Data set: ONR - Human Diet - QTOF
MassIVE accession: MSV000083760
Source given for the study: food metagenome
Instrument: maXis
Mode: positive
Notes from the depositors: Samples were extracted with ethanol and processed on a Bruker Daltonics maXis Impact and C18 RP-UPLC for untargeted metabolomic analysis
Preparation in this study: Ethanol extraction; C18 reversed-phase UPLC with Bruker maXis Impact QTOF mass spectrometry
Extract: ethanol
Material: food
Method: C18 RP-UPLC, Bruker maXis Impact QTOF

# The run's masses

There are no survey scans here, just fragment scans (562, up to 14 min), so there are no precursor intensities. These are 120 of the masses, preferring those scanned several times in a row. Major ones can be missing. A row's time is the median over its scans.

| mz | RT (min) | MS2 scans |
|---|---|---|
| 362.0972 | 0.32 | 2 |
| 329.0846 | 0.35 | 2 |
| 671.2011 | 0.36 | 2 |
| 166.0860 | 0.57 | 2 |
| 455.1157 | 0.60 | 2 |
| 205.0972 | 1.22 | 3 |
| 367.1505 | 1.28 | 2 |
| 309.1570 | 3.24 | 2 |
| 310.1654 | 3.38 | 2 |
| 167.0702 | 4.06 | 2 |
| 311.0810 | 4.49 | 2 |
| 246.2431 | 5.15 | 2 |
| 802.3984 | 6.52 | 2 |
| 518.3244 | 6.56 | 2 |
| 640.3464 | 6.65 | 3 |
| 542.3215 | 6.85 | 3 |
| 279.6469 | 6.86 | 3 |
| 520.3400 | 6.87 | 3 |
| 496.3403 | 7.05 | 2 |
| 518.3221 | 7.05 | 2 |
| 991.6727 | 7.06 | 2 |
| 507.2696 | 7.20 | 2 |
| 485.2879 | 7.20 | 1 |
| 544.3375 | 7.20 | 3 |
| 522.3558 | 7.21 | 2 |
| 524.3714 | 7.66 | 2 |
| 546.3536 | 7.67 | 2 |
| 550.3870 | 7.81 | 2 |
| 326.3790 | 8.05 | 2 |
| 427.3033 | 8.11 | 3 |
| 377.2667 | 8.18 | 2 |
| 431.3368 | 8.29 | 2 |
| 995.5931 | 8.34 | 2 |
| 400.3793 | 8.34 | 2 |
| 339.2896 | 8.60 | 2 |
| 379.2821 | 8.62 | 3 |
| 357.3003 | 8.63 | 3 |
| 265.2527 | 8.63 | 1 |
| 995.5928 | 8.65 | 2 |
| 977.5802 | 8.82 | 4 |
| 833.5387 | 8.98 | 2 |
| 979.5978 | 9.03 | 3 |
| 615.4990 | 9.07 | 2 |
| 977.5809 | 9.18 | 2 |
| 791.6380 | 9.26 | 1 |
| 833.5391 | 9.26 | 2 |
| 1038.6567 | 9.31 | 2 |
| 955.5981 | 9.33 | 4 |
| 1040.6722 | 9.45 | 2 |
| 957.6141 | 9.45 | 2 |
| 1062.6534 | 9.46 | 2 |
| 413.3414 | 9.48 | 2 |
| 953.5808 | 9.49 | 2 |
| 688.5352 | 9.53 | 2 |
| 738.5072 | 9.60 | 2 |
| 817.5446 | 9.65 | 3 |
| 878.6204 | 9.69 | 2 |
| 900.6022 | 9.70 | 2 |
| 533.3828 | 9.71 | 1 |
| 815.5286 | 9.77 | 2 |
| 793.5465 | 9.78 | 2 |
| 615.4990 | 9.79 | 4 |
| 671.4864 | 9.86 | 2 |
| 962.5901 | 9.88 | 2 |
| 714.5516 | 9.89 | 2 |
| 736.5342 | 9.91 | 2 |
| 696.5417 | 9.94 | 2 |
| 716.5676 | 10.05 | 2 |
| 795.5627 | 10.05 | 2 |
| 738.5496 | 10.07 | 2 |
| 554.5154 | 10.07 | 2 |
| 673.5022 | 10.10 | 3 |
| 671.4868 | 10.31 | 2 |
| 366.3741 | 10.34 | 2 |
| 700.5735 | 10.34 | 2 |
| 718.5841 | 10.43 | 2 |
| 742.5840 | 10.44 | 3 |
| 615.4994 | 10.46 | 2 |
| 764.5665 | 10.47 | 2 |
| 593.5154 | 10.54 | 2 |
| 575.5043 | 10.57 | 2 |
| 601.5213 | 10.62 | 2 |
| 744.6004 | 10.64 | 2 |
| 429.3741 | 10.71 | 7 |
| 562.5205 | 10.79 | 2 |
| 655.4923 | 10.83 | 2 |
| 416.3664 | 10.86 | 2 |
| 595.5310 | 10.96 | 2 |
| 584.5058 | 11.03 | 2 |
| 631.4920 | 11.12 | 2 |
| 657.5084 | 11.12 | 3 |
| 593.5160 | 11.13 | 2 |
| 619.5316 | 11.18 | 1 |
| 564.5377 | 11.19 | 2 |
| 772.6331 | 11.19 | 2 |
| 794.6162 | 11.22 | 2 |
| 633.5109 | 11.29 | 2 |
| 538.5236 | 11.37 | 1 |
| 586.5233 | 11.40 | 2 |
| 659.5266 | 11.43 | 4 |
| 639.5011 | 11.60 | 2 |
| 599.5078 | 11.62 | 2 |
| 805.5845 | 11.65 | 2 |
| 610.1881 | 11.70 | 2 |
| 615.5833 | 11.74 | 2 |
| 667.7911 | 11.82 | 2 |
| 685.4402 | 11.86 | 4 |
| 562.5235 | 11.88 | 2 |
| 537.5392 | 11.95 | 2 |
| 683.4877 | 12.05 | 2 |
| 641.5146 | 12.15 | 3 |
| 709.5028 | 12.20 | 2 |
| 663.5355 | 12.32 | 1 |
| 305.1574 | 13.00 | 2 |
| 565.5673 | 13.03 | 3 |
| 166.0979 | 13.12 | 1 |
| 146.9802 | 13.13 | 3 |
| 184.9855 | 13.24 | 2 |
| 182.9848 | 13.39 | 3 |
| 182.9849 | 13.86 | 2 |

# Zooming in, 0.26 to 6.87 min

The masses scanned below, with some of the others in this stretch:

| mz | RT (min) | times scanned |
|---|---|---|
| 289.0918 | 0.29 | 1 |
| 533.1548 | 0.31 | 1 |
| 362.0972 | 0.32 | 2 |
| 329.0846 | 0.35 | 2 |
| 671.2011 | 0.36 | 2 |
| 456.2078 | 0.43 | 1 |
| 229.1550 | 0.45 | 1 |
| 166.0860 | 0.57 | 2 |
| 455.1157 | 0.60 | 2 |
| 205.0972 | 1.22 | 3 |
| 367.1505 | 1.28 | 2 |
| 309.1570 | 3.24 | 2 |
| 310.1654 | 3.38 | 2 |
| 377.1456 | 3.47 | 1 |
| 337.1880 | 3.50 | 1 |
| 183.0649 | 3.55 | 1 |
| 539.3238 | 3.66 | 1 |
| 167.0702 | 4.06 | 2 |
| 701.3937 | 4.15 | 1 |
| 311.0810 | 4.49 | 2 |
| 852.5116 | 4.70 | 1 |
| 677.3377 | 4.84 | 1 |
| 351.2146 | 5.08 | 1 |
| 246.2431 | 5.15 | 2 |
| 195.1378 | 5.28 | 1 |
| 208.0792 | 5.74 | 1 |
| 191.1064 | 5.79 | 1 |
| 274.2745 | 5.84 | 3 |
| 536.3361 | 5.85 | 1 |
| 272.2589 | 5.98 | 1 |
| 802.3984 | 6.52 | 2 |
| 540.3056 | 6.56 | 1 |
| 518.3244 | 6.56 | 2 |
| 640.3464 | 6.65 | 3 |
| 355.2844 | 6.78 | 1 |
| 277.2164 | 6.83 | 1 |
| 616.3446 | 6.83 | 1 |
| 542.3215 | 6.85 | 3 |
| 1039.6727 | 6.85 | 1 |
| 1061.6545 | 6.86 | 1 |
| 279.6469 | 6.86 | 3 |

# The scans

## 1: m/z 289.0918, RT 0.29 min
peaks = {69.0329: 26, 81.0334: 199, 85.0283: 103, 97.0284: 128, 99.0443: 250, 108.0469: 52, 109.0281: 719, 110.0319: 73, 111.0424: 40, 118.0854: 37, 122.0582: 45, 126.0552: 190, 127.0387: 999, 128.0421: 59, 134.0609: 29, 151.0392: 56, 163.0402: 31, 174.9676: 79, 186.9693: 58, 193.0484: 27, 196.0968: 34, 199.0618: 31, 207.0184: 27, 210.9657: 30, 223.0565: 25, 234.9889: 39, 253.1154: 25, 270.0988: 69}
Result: The ion is C12H17O8+. Confidence 1.00.
Annotated peaks: 151.0392 = C8H7O3+; 127.0387 = C6H7O3+; 109.0281 = C6H5O2+; 99.0443 = C5H7O2+; 97.0284 = C5H5O2+; 85.0283 = C4H5O2+; 81.0334 = C5H5O+

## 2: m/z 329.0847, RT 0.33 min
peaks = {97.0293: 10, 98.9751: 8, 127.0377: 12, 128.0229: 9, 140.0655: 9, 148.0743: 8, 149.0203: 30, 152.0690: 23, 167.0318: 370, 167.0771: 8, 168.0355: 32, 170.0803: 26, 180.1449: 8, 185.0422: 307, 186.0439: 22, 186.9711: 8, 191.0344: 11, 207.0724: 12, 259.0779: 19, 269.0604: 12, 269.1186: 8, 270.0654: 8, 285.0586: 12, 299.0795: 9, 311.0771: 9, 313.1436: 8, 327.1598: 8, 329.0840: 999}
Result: Likely formula C12H18O9 ([M+Na]+, ion C12H18NaO9+). Confidence 0.91.
Annotated peaks: 329.0840 = C12H18NaO9+ precursor; 259.0779 = C9H16NaO7+; 185.0422 = C6H10NaO5+; 167.0318 = C6H8NaO4+; 149.0203 = C6H6NaO3+
Possible structures for C12H18O9 [M+Na]+ (probability): CC1OC(CO)=C(OC2OC(CO)C(O)C(O)C2O)C1=O: 6%; Penicitriketo, CC(=O)C1(O)C=C(OC2OC(CO)C(O)C(O)C2O)CO1: 4%; CC1=C(OC2OC(CO)C(O)C(O)C2O)C(=O)C(O)CO1 (in silico): 3%; other: 87%

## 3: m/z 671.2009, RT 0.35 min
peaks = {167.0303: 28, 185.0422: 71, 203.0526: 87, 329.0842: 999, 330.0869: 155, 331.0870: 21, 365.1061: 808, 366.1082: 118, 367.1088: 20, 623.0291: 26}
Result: Likely formula C24H40O20 ([M+Na]+, ion C24H40NaO20+). Confidence 0.89.
Annotated peaks: 365.1061 = C12H22NaO11+; 329.0842 = C12H18NaO9+; 203.0526 = C6H12NaO6+; 185.0422 = C6H10NaO5+

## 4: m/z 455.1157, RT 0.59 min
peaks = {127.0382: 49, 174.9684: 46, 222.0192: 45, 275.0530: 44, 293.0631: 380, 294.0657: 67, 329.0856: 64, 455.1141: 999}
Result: Likely formula C18H24O12 ([M+Na]+, ion C18H24NaO12+). Confidence 0.95.
Annotated peaks: 455.1141 = C18H24NaO12+ precursor; 329.0856 = C14H17O9+; 293.0631 = C12H14NaO7+; 275.0530 = C12H12NaO6+; 127.0382 = C6H7O3+
Possible structures for C18H24O12 [M+Na]+ (probability): Griselinoside, COC(=O)C1=COC(OC2OC(CO)C(O)C(O)C2O)C2C(C(=O)OC)CC(=O)C12: 20%; Asperulosidic acid, CC(=O)OCC1=CC(O)C2C(C(=O)O)=COC(OC3OC(CO)C(O)C(O)C3O)C12: 8%; other: 72%

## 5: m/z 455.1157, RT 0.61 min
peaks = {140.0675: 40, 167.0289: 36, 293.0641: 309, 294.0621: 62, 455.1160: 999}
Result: The ion is C18H24NaO12+. A better scan would help confirm this.

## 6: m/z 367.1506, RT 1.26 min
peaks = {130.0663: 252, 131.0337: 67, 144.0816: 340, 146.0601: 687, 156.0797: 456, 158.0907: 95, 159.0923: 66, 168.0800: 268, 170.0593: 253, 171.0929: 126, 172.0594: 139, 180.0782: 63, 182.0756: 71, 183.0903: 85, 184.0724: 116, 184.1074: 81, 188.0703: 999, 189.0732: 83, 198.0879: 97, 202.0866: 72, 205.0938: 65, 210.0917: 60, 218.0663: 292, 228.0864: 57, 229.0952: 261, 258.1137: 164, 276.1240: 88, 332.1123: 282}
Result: Tentatively 1-beta-D-Glucopyranosyl-L-tryptophan, NC(Cc1cn(C2OC(CO)C(O)C(O)C2O)c2ccccc12)C(=O)O (C17H22N2O7, [M+H]+). Confidence 0.69. Class: Nucleoside and nucleotide analogues.
Annotated peaks: 332.1123 = C17H18NO6+; 229.0952 = C10H15NO5+•; 228.0864 = C10H14NO5+; 218.0663 = C8H12NO6+; 210.0917 = C14H12NO+; 202.0866 = C12H12NO2+; 188.0703 = C11H10NO2+; 172.0594 = C7H10NO4+; 170.0593 = C11H8NO+; 168.0800 = C12H10N+; 159.0923 = C10H11N2+; 146.0601 = C9H8NO+; 144.0816 = C10H10N+; 131.0337 = C5H7O4+
Possible structures for C17H22N2O7 [M+H]+ (probability): 1-beta-D-Glucopyranosyl-L-tryptophan, NC(Cc1cn(C2OC(CO)C(O)C(O)C2O)c2ccccc12)C(=O)O: 69%; Tryptophan 2-C-mannoside, NC(Cc1c(C2OC(CO)C(O)C(O)C2O)[nH]c2ccccc12)C(=O)O: 9%; other: 22%

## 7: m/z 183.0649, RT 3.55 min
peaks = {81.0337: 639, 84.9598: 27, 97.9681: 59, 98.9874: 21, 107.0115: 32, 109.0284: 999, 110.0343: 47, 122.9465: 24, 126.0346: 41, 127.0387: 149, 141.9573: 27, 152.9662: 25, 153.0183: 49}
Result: Likely formula C9H10O4 ([M+H]+, ion C9H11O4+). Confidence 0.98.
Annotated peaks: 153.0183 = C7H5O4+; 127.0387 = C6H7O3+; 109.0284 = C6H5O2+; 81.0337 = C5H5O+

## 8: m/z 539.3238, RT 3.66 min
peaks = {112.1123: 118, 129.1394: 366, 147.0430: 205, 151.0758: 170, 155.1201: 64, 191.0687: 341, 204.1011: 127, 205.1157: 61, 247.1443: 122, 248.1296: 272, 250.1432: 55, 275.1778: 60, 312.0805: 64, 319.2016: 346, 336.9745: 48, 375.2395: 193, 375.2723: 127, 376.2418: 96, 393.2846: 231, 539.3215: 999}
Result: Likely formula C30H42N4O5 ([M+H]+, ion C30H43N4O5+). Confidence 0.96.
Annotated peaks: 539.3215 = C30H43N4O5+ precursor; 393.2846 = C21H37N4O3+; 375.2395 = C20H31N4O3+; 319.2016 = C18H27N2O3+; 250.1432 = C14H20NO3+; 247.1443 = C14H19N2O2+; 204.1011 = C12H14NO2+; 191.0687 = C9H9N3O2+•; 151.0758 = C9H11O2+; 129.1394 = C7H17N2+; 112.1123 = C7H14N+
Possible structures for C30H42N4O5 [M+H]+ (probability): COc1ccc(C=CC(=O)N2CCCCNCCCNC(c3ccc(O)cc3)CC(=O)NCCC2)cc1OC (in silico): 13%; other: 87%

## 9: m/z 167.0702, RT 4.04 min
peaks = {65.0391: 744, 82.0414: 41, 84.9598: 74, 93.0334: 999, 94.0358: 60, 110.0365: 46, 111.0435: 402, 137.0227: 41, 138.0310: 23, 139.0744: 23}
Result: Neutral formula C9H10O3 ([M+H]+); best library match 3-Ethoxy-4-hydroxybenzaldehyde, SMILES Oc1ccc(C=O)cc1OCC.
Annotated peaks: 139.0744 = C8H11O2+; 111.0435 = C6H7O2+; 93.0334 = C6H5O+; 65.0391 = C5H5+

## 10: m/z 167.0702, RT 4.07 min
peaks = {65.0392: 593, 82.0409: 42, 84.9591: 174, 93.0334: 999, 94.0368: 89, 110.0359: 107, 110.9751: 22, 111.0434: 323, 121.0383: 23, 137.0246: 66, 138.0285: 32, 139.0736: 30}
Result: [M+H]+ of C9H10O3, probably 3-Ethoxy-4-hydroxybenzaldehyde, CCOc1cc(C=O)ccc1O. Confidence 0.80.
Annotated peaks: 111.0434 = C6H7O2+; 110.0359 = C6H6O2+•; 93.0334 = C6H5O+; 65.0392 = C5H5+
Possible structures for C9H10O3 [M+H]+ (probability): 3-Ethoxy-4-hydroxybenzaldehyde, CCOc1cc(C=O)ccc1O: 80%; other: 20%

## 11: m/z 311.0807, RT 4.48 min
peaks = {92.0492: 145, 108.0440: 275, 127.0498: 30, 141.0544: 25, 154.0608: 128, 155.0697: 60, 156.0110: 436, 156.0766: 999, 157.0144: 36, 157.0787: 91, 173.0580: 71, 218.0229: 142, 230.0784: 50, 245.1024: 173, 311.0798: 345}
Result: [M+H]+ of C12H14N4O4S, probably Sulfadimethoxine, COc1cc(NS(=O)(=O)c2ccc(N)cc2)nc(OC)n1. Confidence 0.79.
Annotated peaks: 311.0798 = C12H15N4O4S+ precursor; 245.1024 = C12H13N4O2+; 218.0229 = C6H8N3O4S+ (*S(=O)(=O)Nc1cc(OC)nc(OC)n1); 156.0766 = C6H10N3O2+ (*Nc1cc(OC)nc(OC)n1); 156.0110 = C6H6NO2S+ (*S(=O)(=O)c1ccc(N)cc1); 155.0697 = C8H11O3+; 154.0608 = C6H8N3O2+ (*Nc1cc(OC)nc(OC)n1); 108.0440 = C6H6NO+; 92.0492 = C6H6N+ (*c1ccc(N)cc1)
Possible structures for C12H14N4O4S [M+H]+ (probability): Sulfadimethoxine, COc1cc(NS(=O)(=O)c2ccc(N)cc2)nc(OC)n1: 79%; sulphamoprine, COc1cc(OC)nc(NS(=O)(=O)c2ccc(N)cc2)n1: 9%; Sulfadoxine, COc1ncnc(NS(=O)(=O)c2ccc(N)cc2)c1OC: 5%; other: 7%

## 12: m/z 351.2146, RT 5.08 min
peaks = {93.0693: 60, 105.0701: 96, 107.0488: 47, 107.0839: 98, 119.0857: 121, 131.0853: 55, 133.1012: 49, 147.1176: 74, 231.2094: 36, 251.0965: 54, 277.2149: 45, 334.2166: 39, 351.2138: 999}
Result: Best ion formula, uncertain: C18H32NaO5+. Confidence 0.56.
Annotated peaks: 351.2138 = C18H32NaO5+ precursor; 147.1176 = C11H15+; 133.1012 = C10H13+; 131.0853 = C10H11+; 119.0857 = C9H11+; 107.0488 = C7H7O+; 105.0701 = C8H9+; 93.0693 = C7H9+

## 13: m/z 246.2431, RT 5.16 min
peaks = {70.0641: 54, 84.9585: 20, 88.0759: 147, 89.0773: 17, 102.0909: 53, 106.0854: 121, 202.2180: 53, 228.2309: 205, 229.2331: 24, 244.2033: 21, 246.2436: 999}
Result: Likely formula C14H31NO2 ([M+H]+, ion C14H32NO2+). A better scan would help confirm this. Confidence 0.84.
Annotated peaks: 246.2436 = C14H32NO2+ precursor; 106.0854 = C4H12NO2+; 102.0909 = C5H12NO+; 88.0759 = C4H10NO+; 70.0641 = C4H8N+
Possible structures (probability): 2-[decyl(2-hydroxyethyl)amino]ethanol, CCCCCCCCCCN(CCO)CCO as [M+H]+: 30%; Myristic acid, CCCCCCCCCCCCCC(=O)O as [M+NH4]+: 8%; other: 62%

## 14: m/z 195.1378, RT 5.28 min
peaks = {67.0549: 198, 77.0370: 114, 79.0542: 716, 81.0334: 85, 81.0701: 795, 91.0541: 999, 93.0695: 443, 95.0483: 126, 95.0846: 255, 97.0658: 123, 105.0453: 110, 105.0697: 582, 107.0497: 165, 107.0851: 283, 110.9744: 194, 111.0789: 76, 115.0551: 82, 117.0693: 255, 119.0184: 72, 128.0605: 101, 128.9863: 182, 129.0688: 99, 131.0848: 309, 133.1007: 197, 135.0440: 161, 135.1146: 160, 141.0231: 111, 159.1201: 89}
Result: The ion is C12H19O2+. Confidence 1.00.
Annotated peaks: 133.1007 = C10H13+; 131.0848 = C10H11+; 117.0693 = C9H9+; 115.0551 = C9H7+; 107.0851 = C8H11+; 107.0497 = C7H7O+; 105.0697 = C8H9+; 95.0846 = C7H11+; 95.0483 = C6H7O+; 93.0695 = C7H9+; 91.0541 = C7H7+; 81.0701 = C6H9+; 81.0334 = C5H5O+; 79.0542 = C6H7+; 67.0549 = C5H7+

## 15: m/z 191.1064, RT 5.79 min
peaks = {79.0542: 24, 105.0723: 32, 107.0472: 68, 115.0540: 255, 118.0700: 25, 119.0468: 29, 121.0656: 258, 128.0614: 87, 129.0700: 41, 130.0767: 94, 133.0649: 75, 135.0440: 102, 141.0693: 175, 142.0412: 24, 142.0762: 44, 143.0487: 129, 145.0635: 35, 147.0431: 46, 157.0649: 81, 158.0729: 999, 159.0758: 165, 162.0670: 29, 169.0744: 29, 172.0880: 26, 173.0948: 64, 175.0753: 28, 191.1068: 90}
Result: Likely formula C12H14O2 ([M+H]+, ion C12H15O2+). Confidence 0.94.
Annotated peaks: 191.1068 = C12H15O2+ precursor; 158.0729 = C11H10O+•; 157.0649 = C11H9O+; 147.0431 = C9H7O2+; 143.0487 = C10H7O+; 141.0693 = C11H9+; 135.0440 = C8H7O2+; 133.0649 = C9H9O+; 129.0700 = C10H9+; 121.0656 = C8H9O+; 115.0540 = C9H7+

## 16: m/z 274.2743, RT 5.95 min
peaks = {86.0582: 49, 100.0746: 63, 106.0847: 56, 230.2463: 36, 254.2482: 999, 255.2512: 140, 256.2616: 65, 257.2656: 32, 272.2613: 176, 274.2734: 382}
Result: The ion is C16H36NO2+. A better scan would help confirm this.

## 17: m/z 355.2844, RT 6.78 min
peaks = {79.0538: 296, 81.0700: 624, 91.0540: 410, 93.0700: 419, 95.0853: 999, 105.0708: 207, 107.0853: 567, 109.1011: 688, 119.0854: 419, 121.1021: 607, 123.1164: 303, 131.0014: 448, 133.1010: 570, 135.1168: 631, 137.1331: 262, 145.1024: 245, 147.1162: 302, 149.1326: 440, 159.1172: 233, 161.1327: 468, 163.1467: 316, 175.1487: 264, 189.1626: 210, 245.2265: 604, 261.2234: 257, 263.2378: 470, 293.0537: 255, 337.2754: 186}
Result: [M+H]+ of MG 18:2, C21H38O4. Confidence 0.90.
Annotated peaks: 263.2378 = C18H31O+; 245.2265 = C18H29+; 175.1487 = C13H19+; 161.1327 = C12H17+; 159.1172 = C12H15+; 149.1326 = C11H17+; 147.1162 = C11H15+; 137.1331 = C10H17+; 135.1168 = C10H15+; 133.1010 = C10H13+; 123.1164 = C9H15+; 121.1021 = C9H13+; 119.0854 = C9H11+; 109.1011 = C8H13+; 107.0853 = C8H11+; 105.0708 = C8H9+; 95.0853 = C7H11+; 93.0700 = C7H9+; 91.0540 = C7H7+; 81.0700 = C6H9+; 79.0538 = C6H7+

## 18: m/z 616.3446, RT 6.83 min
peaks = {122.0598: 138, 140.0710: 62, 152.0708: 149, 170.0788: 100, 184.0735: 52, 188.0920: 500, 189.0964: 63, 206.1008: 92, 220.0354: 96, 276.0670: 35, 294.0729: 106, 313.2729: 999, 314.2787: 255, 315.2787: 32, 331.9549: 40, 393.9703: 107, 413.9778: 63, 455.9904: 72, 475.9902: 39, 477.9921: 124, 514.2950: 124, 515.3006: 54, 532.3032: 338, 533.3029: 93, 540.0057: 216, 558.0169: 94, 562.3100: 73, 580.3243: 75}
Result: Likely formula C27H54NO12P ([M+H]+, ion C27H55NO12P+). Confidence 0.91. Class: Glycerophospholipids.
Annotated peaks: 580.3243 = C27H51NO10P+; 532.3032 = C26H47NO8P+; 313.2729 = C19H37O3+; 294.0729 = C10H17NO7P+; 188.0920 = C8H14NO4+; 184.0735 = C5H15NO4P+; 152.0708 = C8H10NO2+; 140.0710 = C7H10NO2+; 122.0598 = C7H8NO+
Possible structures for C27H54NO12P [M+H]+ (probability): CCCCCCCCCCCCCCCC(=O)OCC(O)COP(=O)(O)OCCNCC1(O)OCC(O)C(O)C1O: 41%; CCCCCCCCCCCCCCCC(=O)OC(CO)COP(=O)(O)OCCNCC1(O)OCC(O)C(O)C1O: 13%; other: 46%

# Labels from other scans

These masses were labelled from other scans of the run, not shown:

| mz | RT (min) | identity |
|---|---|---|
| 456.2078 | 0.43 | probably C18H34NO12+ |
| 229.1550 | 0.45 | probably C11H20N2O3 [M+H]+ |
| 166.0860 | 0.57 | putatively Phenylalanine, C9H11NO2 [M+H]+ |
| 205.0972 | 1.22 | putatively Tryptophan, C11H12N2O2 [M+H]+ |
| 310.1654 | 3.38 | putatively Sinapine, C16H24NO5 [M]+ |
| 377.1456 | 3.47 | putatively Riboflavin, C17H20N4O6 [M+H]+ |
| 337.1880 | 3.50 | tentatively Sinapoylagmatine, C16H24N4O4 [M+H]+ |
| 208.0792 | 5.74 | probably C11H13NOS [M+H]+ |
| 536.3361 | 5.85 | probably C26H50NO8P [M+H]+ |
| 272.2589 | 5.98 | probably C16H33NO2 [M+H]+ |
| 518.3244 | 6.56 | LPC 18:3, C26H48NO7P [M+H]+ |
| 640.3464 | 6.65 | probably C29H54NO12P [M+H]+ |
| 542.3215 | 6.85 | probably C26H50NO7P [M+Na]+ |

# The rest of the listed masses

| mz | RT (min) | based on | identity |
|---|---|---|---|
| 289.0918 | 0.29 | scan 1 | C12H17O8+ |
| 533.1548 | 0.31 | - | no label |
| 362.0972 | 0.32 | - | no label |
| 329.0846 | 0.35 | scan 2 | probably C12H18O9 [M+Na]+ |
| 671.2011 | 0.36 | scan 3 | probably C24H40O20 [M+Na]+ |
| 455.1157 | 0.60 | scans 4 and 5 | probably C18H24O12 [M+Na]+ |
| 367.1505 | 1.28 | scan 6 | tentatively 1-beta-D-Glucopyranosyl-L-tryptophan, C17H22N2O7 [M+H]+ |
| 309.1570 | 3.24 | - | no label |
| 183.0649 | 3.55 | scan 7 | probably C9H10O4 [M+H]+ |
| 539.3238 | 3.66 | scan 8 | probably C30H42N4O5 [M+H]+ |
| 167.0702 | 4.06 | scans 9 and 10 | putatively 3-Ethoxy-4-hydroxybenzaldehyde, C9H10O3 [M+H]+ |
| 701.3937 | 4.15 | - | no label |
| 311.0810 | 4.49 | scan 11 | likely Sulfadimethoxine, C12H14N4O4S [M+H]+, often an added standard |
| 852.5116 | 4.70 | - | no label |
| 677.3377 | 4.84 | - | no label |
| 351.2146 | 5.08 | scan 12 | tentatively C18H32NaO5+ |
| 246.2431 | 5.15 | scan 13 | probably C14H31NO2 [M+H]+ |
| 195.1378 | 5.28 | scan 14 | C12H19O2+ |
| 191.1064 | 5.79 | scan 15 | probably C12H14O2 [M+H]+ |
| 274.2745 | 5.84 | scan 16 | probably C16H36NO2+ |
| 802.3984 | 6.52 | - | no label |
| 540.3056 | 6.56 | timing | probably [M+Na]+ of the molecule that gives 518.3244 (LPC 18:3) |
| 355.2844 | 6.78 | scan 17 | MG 18:2, C21H38O4 [M+H]+ |
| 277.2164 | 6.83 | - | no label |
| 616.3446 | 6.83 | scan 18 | probably C27H54NO12P [M+H]+ |
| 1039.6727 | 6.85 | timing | probably [2M+H]+ of the molecule that gives 542.3215 (C26H50NO7P) |
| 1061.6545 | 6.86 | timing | probably [2M+Na]+ of the molecule that gives 542.3215 (C26H50NO7P) |
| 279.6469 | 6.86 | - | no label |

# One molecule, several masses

- At 6.56 min, 2 masses probably come from one molecule, LPC 18:3 (C26H48NO7P): 518.3244 [M+H]+ and 540.3056 [M+Na]+.
- At 6.85 min, 3 masses probably come from one molecule, C26H50NO7P: 542.3215 [M+Na]+, 1039.6727 [2M+H]+ and 1061.6545 [2M+Na]+.